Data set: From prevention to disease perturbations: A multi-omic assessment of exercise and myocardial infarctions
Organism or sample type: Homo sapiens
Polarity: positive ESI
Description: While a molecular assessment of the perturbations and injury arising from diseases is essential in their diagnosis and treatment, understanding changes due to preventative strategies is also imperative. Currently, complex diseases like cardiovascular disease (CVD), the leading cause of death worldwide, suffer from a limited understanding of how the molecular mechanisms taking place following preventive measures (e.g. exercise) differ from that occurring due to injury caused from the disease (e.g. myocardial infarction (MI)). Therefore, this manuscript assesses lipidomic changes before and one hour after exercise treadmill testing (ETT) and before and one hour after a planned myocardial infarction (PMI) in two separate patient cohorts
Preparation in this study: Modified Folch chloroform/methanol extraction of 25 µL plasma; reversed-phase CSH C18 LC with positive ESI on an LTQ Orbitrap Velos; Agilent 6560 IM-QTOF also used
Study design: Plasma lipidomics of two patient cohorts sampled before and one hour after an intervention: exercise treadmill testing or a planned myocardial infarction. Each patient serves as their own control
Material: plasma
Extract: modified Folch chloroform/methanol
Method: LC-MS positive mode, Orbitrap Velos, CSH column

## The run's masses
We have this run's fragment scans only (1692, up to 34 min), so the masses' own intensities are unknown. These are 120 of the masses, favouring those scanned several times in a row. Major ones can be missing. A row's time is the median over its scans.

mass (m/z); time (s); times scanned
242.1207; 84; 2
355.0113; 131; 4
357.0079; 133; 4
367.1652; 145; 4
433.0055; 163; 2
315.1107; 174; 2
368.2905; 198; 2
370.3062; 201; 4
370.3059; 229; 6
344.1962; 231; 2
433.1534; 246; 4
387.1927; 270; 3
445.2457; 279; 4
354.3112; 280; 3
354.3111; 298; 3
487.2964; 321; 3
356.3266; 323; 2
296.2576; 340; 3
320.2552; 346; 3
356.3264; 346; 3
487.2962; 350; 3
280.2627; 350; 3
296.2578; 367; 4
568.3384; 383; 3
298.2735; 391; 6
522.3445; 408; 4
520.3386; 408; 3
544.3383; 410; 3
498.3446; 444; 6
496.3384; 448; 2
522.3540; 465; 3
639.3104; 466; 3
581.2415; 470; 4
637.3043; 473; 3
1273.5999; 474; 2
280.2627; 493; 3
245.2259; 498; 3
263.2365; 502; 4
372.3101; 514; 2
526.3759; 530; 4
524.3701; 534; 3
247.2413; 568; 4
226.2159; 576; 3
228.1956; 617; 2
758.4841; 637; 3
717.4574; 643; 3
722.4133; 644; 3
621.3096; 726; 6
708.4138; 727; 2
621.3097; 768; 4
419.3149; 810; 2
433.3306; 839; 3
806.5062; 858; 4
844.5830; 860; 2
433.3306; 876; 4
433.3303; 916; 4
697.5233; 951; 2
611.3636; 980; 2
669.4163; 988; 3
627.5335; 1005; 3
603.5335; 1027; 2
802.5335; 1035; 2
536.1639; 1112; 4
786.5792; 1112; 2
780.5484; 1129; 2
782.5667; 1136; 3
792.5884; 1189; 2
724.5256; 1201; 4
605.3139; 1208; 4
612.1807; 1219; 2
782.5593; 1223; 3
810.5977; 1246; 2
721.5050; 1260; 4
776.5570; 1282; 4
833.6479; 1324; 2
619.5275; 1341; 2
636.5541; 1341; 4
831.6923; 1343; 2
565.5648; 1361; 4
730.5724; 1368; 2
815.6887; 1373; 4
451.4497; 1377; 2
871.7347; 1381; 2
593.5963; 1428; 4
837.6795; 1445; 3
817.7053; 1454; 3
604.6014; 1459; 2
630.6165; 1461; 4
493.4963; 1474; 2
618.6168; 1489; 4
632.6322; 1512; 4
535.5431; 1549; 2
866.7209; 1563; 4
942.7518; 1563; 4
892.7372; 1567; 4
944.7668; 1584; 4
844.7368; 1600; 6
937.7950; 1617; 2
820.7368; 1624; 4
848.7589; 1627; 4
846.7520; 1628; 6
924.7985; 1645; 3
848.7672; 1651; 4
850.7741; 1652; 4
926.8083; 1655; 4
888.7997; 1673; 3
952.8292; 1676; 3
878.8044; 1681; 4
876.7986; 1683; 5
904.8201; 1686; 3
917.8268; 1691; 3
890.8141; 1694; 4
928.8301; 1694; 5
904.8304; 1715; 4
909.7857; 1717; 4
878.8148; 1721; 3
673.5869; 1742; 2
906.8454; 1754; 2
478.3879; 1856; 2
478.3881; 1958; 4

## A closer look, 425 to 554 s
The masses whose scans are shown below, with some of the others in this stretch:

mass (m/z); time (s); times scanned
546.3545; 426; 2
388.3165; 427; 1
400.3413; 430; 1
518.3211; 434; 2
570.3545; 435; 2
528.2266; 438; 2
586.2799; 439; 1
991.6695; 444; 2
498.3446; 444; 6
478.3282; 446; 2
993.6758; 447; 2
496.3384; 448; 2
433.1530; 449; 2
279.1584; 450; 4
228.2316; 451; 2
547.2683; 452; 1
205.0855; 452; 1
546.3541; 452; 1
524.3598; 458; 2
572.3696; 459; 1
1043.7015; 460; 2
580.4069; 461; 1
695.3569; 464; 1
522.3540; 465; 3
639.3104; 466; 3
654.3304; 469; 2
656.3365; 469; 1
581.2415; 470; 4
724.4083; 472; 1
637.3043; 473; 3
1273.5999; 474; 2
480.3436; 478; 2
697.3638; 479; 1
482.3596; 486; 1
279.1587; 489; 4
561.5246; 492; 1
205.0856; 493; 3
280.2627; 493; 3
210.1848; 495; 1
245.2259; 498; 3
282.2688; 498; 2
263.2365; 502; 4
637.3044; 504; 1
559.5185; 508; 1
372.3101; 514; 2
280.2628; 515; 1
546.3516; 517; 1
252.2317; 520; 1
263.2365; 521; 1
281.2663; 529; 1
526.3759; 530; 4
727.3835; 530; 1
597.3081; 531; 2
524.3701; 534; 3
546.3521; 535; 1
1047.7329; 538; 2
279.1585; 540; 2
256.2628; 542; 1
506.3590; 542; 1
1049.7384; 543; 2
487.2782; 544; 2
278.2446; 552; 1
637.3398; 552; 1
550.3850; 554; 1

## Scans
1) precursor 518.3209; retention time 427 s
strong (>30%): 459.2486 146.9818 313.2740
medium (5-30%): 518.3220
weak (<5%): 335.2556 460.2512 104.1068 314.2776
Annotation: Tentatively the lipid LPC 16:0 (C24H50NO7P, [M+Na]+). Estimated probability 0.64.
Fragment ions: 146.9818 = C2H5NaO4P+; 313.2740 = C19H37O3+; 459.2486 = C21H41NaO7P+ loss of C3H9N; 518.3220 = C24H50NNaO7P+ precursor

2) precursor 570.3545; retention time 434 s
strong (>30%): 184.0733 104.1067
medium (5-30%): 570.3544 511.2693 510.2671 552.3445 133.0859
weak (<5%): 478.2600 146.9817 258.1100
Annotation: Lipid LPC 22:5 (C30H52NO7P, [M+H]+); chains and positions are not fixed. Estimated probability 0.91.
Fragment ions: 104.1067 = C5H14NO+; 184.0733 = C5H15NO4P+; 552.3445 = C30H51NO6P+ loss of H2O; 570.3544 = C30H53NO7P+ precursor

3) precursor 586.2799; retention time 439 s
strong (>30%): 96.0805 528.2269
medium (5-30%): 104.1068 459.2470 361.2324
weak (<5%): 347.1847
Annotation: Fragments with one fitting formula: 104.1068 C5H14NO+, 96.0805 C6H10N+. Formula: undetermined. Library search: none.

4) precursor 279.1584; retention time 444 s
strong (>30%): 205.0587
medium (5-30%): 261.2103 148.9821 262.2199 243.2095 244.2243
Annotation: The ion is C16H23O4+. A better scan would help confirm this. Some main peaks are unassigned, so the spectrum may be mixed.

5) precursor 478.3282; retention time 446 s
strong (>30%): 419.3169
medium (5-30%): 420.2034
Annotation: Tentatively the lipid LPC O-16:2 (C24H48NO6P, [M+H]+). A better scan would help confirm this. Estimated probability 0.68.

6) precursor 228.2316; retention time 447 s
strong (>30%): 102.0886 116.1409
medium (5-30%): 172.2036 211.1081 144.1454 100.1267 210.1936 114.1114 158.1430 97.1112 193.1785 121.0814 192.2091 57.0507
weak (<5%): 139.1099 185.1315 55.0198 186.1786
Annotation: The ion is C14H30NO+. A better scan would help confirm this.

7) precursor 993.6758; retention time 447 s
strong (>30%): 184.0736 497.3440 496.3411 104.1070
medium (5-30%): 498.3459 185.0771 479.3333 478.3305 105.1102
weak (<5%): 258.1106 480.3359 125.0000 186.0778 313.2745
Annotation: Best ion formula, uncertain: C48H101N2O14P2+. The selected precursor is its M+2 isotope peak. Estimated probability 0.83.

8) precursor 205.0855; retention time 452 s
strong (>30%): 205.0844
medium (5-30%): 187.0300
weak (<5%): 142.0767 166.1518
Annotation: Best ion formula, uncertain: C12H13O3+. A better scan would help confirm this.

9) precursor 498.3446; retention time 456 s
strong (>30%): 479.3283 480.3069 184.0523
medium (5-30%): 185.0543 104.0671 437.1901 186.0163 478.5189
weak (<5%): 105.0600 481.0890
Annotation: Best ion formula, uncertain: C24H51NO7P+. The selected precursor is its M+2 isotope peak. Estimated probability 0.76.

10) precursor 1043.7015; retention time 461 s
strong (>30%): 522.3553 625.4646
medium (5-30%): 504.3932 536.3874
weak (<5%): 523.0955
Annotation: The ion is C52H105N2O14P2+. A better scan would help confirm this. Some main peaks are unassigned, so the spectrum may be mixed.

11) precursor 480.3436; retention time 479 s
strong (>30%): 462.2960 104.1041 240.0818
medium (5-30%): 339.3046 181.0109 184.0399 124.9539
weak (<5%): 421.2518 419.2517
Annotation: Best ion formula, uncertain: C24H51NO6P+.

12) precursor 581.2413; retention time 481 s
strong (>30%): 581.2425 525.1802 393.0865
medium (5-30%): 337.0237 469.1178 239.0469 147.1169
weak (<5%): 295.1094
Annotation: Mass differences fit C4H8 to 525.1802. Fragments with one fitting formula: 147.1169 C11H15+. Tentative formulas, best first: C29H43O8P2+ 0.27. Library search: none.

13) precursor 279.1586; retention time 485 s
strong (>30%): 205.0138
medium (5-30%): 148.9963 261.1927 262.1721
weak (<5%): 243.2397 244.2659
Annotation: The ion is C16H23O4+. A better scan would help confirm this. Some main peaks are unassigned, so the spectrum may be mixed.

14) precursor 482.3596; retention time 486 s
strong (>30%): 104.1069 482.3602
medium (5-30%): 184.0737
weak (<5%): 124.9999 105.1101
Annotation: Likely the lipid LPC O-16:0 (C24H52NO6P, [M+H]+). Estimated probability 0.84.
Fragment ions: 104.1069 = C5H14NO+; 124.9999 = C2H6O4P+; 184.0737 = C5H15NO4P+; 482.3602 = C24H53NO6P+ precursor

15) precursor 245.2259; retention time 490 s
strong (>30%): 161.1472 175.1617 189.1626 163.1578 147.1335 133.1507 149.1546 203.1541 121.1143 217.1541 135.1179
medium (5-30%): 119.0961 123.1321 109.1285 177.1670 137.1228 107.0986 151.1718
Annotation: The ion is C18H29+. May be an in-source fragment. Some main peaks are unassigned, so the spectrum may be mixed.

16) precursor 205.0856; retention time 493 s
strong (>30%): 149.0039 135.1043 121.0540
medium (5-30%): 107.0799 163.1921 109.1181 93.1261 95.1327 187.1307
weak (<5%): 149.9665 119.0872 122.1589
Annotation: Best ion formula, uncertain: C12H13O3+. A better scan would help confirm this. Some main peaks are unassigned, so the spectrum may be mixed.

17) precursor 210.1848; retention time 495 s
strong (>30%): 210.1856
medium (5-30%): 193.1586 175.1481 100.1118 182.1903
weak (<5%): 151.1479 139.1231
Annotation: The ion is C13H24NO+. Estimated probability 0.99.
Fragment ions: 100.1118 = C6H14N+; 151.1479 = C11H19+ loss of C2H5NO; 175.1481 = C13H19+ loss of H2O + NH3; 182.1903 = C12H24N+ loss of CO; 193.1586 = C13H21O+ loss of NH3; 210.1856 = C13H24NO+ precursor

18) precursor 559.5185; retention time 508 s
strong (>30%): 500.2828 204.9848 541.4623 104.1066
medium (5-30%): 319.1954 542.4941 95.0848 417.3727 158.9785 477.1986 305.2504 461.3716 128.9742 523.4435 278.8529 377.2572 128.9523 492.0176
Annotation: Best ion formula, uncertain: C36H67N2O2+. A better scan would help confirm this.

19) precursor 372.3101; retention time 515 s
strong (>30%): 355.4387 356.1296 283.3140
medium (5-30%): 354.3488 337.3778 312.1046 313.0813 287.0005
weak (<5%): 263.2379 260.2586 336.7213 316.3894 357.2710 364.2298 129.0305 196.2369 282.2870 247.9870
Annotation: Best ion formula, uncertain: C21H42NO4+. Some main peaks are unassigned, so the spectrum may be mixed.

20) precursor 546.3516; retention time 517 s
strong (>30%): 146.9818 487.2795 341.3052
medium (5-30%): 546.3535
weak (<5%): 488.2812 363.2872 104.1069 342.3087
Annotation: Tentatively the lipid LPC 18:0 (C26H54NO7P, [M+Na]+). Estimated probability 0.52.
Fragment ions: 146.9818 = C2H5NaO4P+; 341.3052 = C21H41O3+; 487.2795 = C23H45NaO7P+ loss of C3H9N; 546.3535 = C26H54NNaO7P+ precursor

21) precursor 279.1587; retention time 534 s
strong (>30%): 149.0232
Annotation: Likely formula C16H22O4 ([M+H]+, ion C16H23O4+). Estimated probability 0.81. Class: Benzene and substituted derivatives. A better scan would help confirm this.
Candidates for C16H22O4 [M+H]+, with the chance of each: Diisobutyl phthalate, CC(C)COC(=O)c1ccccc1C(=O)OCC(C)C: 25%; Dibutyl phthalate, CCCCOC(=O)c1ccccc1C(=O)OCCCC: 6%; Octyl hydrogen phthalate, CCCCCCCCOC(=O)c1ccccc1C(=O)O: 4%; not listed: 65%
Fragment ions: 149.0232 = C8H5O3+

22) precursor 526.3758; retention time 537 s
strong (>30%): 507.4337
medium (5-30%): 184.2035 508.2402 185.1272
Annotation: Best ion formula, uncertain: C26H55NO7P+. The selected precursor is its M+2 isotope peak.

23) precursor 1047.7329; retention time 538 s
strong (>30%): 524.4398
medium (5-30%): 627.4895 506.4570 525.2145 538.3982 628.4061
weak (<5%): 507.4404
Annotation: The ion is C52H109N2O14P2+. A better scan would help confirm this. Some main peaks are unassigned, so the spectrum may be mixed.

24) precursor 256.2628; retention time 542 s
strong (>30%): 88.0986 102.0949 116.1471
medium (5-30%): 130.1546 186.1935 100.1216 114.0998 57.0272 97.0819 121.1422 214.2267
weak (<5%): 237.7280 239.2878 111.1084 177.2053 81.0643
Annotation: Best ion formula, uncertain: C16H34NO+. A better scan would help confirm this.

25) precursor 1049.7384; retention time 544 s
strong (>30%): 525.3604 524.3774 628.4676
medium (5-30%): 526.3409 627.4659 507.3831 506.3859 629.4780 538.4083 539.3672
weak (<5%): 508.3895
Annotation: Best ion formula, uncertain: C52H109N2O14P2+. The selected precursor is its M+2 isotope peak.

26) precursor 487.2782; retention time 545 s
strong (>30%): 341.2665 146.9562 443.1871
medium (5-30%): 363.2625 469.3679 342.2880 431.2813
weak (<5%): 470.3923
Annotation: Best ion formula, uncertain: C23H45NaO7P+. A better scan would help confirm this.

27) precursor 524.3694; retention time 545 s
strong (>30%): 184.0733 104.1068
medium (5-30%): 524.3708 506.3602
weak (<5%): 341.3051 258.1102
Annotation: Fragments are those of a lysophosphatidylcholine. Mass fits LPC 18:0, C26H54NO7P, as [M+H]+. The spectrum gives chain length, not branching or attachment site.
Fragment ions: 104.1068 = C5H14NO+; 184.0733 = C5H15NO4P+; 506.3602 = C26H53NO6P+ loss of H2O; 524.3708 = C26H55NO7P+ precursor

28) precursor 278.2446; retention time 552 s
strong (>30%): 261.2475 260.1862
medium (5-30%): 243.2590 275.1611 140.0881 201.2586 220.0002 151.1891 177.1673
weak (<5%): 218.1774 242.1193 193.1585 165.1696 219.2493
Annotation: Best ion formula, uncertain: C16H33NNaO+. Another ion of the same compound would help confirm this. Some main peaks are unassigned, so the spectrum may be mixed.

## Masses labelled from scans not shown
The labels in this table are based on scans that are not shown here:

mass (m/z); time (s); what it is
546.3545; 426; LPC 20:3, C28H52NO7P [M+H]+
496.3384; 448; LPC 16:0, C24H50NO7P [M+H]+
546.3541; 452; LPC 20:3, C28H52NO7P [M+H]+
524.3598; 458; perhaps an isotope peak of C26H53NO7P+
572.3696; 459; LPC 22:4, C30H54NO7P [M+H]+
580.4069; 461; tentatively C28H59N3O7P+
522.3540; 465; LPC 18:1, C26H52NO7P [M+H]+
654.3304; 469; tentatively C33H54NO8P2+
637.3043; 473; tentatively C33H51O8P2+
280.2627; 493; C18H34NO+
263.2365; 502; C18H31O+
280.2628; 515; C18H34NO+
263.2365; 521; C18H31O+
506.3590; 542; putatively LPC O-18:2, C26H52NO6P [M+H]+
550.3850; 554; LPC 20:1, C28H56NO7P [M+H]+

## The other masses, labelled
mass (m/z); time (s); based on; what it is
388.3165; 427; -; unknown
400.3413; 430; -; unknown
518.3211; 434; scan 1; tentatively LPC 16:0, C24H50NO7P [M+Na]+
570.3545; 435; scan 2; LPC 22:5, C30H52NO7P [M+H]+
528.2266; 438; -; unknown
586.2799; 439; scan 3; unknown
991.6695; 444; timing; probably [2M+H]+ of the molecule that gives 496.3384 (LPC 16:0)
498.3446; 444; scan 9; perhaps an isotope peak of C24H51NO7P+
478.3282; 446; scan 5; tentatively LPC O-16:2, C24H48NO6P [M+H]+
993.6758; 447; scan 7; perhaps an isotope peak of C48H101N2O14P2+
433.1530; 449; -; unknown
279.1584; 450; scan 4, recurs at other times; probably C16H23O4+ (the spectrum may be mixed) (perhaps background, or a peak's tail)
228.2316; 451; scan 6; probably C14H30NO+
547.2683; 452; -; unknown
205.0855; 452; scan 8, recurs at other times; tentatively C12H13O3+ (perhaps background, or a peak's tail)
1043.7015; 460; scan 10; probably C52H105N2O14P2+ (the spectrum may be mixed)
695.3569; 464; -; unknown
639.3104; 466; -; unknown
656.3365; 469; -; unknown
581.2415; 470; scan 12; unknown
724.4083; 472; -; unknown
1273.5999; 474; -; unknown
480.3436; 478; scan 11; tentatively C24H51NO6P+
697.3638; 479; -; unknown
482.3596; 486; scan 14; likely LPC O-16:0, C24H52NO6P [M+H]+
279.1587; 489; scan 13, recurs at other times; probably C16H23O4+ (the spectrum may be mixed) (perhaps background, or a peak's tail)
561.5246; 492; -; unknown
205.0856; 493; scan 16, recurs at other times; tentatively C12H13O3+ (the spectrum may be mixed) (perhaps background, or a peak's tail)
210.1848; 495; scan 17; C13H24NO+
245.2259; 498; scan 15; probably C18H29+ (the spectrum may be mixed)
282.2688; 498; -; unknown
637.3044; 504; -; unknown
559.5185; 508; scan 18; tentatively C36H67N2O2+
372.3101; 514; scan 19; tentatively C21H42NO4+ (the spectrum may be mixed)
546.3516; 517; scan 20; tentatively LPC 18:0, C26H54NO7P [M+Na]+
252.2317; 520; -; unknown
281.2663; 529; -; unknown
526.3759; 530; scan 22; perhaps an isotope peak of C26H55NO7P+
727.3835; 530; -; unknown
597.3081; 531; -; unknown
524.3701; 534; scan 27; LPC 18:0, C26H54NO7P [M+H]+
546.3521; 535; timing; probably [M+Na]+ of the molecule that gives 524.3701 (LPC 18:0)
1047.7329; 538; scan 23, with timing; probably [2M+H]+ of the molecule that gives 524.3701 (LPC 18:0)
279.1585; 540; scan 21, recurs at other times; probably C16H22O4 [M+H]+ (perhaps background, or a peak's tail)
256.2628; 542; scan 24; tentatively C16H34NO+
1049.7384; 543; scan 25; perhaps an isotope peak of C52H109N2O14P2+
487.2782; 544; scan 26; tentatively C23H45NaO7P+
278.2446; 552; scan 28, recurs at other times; tentatively C16H33NNaO+ (the spectrum may be mixed) (perhaps background, or a peak's tail)
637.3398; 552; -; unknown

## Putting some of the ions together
- At 448 s, 2 masses probably come from one molecule, LPC 16:0 (C24H50NO7P): 496.3384 [M+H]+ and 991.6695 [2M+H]+.
- At 534 s, 3 masses probably come from one molecule, LPC 18:0 (C26H54NO7P): 524.3701 [M+H]+, 546.3521 [M+Na]+ and 1047.7329 [2M+H]+.